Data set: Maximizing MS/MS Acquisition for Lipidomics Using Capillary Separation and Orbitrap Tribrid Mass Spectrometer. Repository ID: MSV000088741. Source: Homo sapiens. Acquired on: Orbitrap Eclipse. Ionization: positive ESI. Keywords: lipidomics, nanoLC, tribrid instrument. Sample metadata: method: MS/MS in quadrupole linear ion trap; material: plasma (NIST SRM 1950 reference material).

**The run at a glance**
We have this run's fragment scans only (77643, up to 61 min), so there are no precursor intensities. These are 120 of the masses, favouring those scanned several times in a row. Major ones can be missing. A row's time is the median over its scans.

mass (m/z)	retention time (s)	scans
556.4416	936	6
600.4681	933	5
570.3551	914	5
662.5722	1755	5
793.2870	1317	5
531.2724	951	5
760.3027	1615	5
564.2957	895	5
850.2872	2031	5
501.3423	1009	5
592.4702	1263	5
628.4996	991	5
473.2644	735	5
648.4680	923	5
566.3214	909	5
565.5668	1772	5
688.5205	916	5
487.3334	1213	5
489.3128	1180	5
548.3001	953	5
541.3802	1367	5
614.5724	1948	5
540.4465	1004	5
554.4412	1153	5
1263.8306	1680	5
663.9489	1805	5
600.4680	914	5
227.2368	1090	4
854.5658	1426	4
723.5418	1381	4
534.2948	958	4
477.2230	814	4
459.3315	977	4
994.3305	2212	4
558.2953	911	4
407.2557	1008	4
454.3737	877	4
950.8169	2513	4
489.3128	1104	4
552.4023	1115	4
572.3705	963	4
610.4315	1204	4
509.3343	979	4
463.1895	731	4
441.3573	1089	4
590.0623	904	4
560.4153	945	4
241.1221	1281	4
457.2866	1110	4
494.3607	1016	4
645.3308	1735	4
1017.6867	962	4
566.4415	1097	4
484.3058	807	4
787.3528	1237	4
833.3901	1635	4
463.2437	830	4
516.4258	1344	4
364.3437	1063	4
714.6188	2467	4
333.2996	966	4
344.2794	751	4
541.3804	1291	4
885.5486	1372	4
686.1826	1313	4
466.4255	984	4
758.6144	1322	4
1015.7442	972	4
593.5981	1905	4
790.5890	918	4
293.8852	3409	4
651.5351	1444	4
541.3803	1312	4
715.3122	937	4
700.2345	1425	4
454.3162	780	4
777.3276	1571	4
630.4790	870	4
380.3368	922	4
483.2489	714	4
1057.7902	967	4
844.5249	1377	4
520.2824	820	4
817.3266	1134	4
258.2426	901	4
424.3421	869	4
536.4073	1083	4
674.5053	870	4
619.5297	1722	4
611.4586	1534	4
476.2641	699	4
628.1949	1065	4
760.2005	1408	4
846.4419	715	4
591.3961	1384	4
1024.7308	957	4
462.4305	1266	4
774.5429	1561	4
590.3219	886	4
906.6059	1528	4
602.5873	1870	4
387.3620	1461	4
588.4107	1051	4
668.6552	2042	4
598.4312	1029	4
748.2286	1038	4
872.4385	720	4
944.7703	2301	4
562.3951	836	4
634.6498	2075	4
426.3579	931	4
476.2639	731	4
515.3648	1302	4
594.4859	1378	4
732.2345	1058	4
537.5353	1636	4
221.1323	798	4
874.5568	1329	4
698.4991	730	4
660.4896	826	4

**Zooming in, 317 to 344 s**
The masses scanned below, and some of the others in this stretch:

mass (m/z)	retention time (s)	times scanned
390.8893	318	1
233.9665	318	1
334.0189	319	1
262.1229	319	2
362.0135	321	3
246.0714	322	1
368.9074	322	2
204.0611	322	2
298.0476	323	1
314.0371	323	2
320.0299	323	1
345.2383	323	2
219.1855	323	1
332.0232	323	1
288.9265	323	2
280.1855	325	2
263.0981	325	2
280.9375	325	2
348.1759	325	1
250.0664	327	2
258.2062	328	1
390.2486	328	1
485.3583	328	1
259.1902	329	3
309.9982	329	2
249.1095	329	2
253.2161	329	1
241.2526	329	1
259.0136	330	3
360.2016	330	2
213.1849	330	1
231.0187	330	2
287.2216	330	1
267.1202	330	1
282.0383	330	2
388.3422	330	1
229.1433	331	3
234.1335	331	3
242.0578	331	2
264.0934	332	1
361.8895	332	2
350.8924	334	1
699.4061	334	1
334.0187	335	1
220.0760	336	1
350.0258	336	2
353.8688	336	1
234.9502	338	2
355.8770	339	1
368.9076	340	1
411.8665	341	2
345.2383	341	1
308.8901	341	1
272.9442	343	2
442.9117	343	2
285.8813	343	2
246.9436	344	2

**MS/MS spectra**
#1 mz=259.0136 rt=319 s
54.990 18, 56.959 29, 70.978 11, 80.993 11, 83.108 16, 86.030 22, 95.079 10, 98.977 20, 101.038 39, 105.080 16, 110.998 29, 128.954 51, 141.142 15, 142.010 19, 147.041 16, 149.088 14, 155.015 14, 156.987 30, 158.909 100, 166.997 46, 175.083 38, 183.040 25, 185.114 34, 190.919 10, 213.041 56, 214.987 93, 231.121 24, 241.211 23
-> No annotation.

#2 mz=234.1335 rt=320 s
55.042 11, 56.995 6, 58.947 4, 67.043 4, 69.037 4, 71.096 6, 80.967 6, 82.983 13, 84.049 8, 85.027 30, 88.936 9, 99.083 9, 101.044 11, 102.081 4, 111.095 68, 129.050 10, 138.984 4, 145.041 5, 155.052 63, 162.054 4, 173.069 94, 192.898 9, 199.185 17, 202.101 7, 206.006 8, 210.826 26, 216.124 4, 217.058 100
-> Ion formula probably C10H20NO5+. Much of the strong signal is not assigned to this ion.

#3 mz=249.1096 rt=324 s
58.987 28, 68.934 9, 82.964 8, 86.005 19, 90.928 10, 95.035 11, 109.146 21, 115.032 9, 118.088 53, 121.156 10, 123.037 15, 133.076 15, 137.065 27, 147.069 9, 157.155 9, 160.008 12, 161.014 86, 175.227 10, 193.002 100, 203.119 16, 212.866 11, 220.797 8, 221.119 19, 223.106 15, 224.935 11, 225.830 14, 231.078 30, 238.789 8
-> Ion formula probably C12H18NaO4+. Another ion of the same compound would help confirm this. Much of the strong signal is not assigned to this ion.

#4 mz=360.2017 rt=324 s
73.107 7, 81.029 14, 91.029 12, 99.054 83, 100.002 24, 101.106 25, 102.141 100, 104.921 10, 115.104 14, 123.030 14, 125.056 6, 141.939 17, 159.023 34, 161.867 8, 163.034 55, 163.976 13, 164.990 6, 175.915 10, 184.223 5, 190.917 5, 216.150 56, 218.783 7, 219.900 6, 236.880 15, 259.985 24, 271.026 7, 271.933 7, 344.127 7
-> No confident match or formula.

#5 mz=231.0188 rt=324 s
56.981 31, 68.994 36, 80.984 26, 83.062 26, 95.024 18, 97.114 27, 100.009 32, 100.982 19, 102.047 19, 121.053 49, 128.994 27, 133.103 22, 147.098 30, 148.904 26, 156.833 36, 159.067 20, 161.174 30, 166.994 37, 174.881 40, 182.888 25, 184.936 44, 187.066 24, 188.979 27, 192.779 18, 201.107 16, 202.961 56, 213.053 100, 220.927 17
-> Unknown.

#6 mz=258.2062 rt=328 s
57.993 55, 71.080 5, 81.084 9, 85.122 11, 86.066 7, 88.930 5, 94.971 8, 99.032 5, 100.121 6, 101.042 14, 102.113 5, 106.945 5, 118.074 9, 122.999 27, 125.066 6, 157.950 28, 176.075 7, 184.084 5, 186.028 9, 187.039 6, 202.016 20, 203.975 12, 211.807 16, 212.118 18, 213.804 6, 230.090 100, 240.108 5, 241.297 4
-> Ion formula probably C14H28NO3+. Much of the strong signal is not assigned to this ion.

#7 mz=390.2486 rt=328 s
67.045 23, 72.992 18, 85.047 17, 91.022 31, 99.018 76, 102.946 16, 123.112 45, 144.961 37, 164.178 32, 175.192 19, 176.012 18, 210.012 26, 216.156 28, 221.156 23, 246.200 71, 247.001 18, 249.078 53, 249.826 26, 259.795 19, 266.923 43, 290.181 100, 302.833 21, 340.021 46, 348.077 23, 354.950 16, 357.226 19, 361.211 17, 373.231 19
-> No confident match or formula.

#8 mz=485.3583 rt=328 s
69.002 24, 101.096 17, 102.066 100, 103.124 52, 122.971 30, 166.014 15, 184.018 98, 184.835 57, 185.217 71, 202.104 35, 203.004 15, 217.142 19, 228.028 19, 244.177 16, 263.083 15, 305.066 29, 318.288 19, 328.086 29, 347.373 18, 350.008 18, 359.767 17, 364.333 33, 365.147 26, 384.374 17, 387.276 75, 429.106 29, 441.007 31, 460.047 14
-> No annotation.

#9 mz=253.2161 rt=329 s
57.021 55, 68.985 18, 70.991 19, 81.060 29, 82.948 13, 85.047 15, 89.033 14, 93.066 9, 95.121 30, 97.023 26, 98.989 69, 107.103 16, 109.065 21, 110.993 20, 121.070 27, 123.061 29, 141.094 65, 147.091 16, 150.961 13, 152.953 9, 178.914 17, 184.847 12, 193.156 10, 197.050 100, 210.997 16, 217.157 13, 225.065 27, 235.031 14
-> No annotation.

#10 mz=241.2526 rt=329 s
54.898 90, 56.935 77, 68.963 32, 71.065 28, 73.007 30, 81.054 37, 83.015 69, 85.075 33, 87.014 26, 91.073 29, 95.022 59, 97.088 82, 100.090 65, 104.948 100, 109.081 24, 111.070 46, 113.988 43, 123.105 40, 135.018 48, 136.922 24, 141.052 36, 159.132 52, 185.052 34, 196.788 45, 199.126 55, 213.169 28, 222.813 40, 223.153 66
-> Ion formula probably C16H33O+. Much of the strong signal is not assigned to this ion.

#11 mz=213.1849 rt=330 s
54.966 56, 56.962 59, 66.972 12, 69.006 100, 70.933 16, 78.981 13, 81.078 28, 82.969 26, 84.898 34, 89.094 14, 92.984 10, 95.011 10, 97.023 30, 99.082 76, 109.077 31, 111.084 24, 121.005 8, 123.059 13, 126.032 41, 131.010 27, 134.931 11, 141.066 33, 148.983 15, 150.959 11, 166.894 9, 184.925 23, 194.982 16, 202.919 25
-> Ion formula probably C13H25O2+. Much of the strong signal is not assigned to this ion.

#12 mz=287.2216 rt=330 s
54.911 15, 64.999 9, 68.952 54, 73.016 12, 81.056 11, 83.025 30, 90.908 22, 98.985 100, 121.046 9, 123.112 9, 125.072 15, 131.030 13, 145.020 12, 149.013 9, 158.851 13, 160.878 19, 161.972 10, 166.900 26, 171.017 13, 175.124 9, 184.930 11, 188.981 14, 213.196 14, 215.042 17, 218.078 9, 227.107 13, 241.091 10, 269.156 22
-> Ion formula probably C16H31O4+. Much of the strong signal is not assigned to this ion.

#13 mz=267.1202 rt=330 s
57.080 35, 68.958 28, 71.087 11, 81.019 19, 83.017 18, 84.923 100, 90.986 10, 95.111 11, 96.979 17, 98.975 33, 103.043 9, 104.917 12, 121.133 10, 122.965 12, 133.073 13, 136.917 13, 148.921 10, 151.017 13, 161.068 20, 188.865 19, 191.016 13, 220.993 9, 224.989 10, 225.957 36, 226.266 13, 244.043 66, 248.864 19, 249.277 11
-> Unknown.

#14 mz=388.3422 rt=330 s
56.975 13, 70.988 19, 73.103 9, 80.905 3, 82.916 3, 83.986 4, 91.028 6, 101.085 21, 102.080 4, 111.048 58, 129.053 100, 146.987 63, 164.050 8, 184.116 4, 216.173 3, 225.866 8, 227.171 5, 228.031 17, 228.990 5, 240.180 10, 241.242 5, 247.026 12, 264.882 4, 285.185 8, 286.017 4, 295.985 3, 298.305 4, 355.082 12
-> Ion formula probably C22H46NO4+. Much of the strong signal is not assigned to this ion.

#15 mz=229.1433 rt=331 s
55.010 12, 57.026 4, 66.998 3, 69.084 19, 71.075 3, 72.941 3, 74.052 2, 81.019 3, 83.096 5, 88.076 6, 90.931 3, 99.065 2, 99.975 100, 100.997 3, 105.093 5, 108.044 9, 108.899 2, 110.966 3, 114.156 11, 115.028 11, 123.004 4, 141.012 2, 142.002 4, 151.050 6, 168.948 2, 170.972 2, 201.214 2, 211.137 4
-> Ion formula probably C12H21O4+. Another ion of the same compound would help confirm this. Much of the strong signal is not assigned to this ion.

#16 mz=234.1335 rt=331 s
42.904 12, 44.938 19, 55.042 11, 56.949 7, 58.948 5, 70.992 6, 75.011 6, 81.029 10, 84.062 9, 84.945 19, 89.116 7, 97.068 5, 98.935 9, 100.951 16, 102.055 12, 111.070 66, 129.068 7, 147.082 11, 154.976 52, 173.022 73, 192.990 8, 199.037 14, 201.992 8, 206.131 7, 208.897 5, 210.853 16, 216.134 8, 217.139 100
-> Ion formula probably C10H20NO5+. Much of the strong signal is not assigned to this ion.

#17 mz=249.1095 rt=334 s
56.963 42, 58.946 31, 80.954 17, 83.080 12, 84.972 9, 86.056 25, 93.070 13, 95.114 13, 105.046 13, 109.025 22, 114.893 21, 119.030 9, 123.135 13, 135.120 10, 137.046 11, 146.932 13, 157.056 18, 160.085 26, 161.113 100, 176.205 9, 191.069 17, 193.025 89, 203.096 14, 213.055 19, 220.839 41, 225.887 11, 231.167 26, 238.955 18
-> Ion formula probably C12H18NaO4+. Another ion of the same compound would help confirm this. Much of the strong signal is not assigned to this ion.

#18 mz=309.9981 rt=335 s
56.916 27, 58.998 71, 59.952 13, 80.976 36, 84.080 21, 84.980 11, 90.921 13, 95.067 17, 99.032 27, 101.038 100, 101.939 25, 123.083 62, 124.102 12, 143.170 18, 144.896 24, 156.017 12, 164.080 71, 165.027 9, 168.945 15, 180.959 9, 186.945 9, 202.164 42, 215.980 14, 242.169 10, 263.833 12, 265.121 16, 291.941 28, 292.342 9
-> Not annotated.

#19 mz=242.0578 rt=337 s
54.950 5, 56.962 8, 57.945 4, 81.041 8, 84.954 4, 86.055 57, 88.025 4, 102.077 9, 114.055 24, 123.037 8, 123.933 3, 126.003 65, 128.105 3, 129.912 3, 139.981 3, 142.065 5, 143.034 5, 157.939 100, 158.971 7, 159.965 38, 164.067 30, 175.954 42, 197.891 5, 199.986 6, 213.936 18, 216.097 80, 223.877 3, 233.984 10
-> Not annotated.

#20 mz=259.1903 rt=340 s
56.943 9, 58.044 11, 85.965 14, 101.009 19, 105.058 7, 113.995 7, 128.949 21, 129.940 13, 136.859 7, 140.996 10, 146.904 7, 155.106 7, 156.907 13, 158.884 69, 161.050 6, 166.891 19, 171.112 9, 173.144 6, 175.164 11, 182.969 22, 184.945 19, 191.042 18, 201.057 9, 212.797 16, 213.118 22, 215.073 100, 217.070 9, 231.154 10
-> Ion formula probably C14H27O4+. Much of the strong signal is not assigned to this ion.

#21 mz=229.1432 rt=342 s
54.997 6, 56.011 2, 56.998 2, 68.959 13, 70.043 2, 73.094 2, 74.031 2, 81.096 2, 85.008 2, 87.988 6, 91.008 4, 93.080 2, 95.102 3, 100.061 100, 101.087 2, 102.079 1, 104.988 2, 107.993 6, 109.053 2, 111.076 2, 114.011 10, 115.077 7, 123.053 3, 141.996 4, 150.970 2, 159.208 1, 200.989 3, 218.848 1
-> Ion formula probably C12H21O4+. Another ion of the same compound would help confirm this. Much of the strong signal is not assigned to this ion.

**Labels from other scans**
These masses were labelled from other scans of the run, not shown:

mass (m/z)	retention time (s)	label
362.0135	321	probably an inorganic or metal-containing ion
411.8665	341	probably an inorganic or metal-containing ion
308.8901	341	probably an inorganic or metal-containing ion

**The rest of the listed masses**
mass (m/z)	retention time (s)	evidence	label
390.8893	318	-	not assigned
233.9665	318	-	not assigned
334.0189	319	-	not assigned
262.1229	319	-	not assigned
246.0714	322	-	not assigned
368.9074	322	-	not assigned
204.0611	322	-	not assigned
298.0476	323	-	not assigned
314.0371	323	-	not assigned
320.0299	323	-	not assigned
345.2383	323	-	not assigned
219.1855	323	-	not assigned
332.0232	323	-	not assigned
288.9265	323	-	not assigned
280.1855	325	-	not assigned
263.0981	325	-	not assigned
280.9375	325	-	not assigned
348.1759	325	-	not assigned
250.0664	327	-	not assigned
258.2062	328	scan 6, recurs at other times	tentatively C14H28NO3+ (the spectrum may be mixed) (perhaps background, or a peak's tail)
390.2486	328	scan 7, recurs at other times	not assigned (perhaps background, or a peak's tail)
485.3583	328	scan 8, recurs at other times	not assigned (perhaps background, or a peak's tail)
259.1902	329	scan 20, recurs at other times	tentatively C14H27O4+ (the spectrum may be mixed) (perhaps background, or a peak's tail)
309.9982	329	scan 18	not assigned
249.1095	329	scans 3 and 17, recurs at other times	tentatively C12H18NaO4+ (the spectrum may be mixed) (perhaps background, or a peak's tail)
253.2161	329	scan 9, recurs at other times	not assigned (perhaps background, or a peak's tail)
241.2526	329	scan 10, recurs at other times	tentatively C16H33O+ (the spectrum may be mixed) (perhaps background, or a peak's tail)
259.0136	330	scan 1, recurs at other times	not assigned (perhaps background, or a peak's tail)
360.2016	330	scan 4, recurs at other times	not assigned (perhaps background, or a peak's tail)
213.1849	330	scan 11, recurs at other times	tentatively C13H25O2+ (the spectrum may be mixed) (perhaps background, or a peak's tail)
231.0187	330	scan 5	not assigned
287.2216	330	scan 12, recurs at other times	tentatively C16H31O4+ (the spectrum may be mixed) (perhaps background, or a peak's tail)
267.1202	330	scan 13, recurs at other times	not assigned (perhaps background, or a peak's tail)
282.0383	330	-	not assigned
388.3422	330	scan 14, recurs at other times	tentatively C22H46NO4+ (the spectrum may be mixed) (perhaps background, or a peak's tail)
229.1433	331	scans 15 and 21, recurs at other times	tentatively C12H21O4+ (the spectrum may be mixed) (perhaps background, or a peak's tail)
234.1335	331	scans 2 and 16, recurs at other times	tentatively C10H20NO5+ (the spectrum may be mixed) (perhaps background, or a peak's tail)
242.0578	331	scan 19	not assigned
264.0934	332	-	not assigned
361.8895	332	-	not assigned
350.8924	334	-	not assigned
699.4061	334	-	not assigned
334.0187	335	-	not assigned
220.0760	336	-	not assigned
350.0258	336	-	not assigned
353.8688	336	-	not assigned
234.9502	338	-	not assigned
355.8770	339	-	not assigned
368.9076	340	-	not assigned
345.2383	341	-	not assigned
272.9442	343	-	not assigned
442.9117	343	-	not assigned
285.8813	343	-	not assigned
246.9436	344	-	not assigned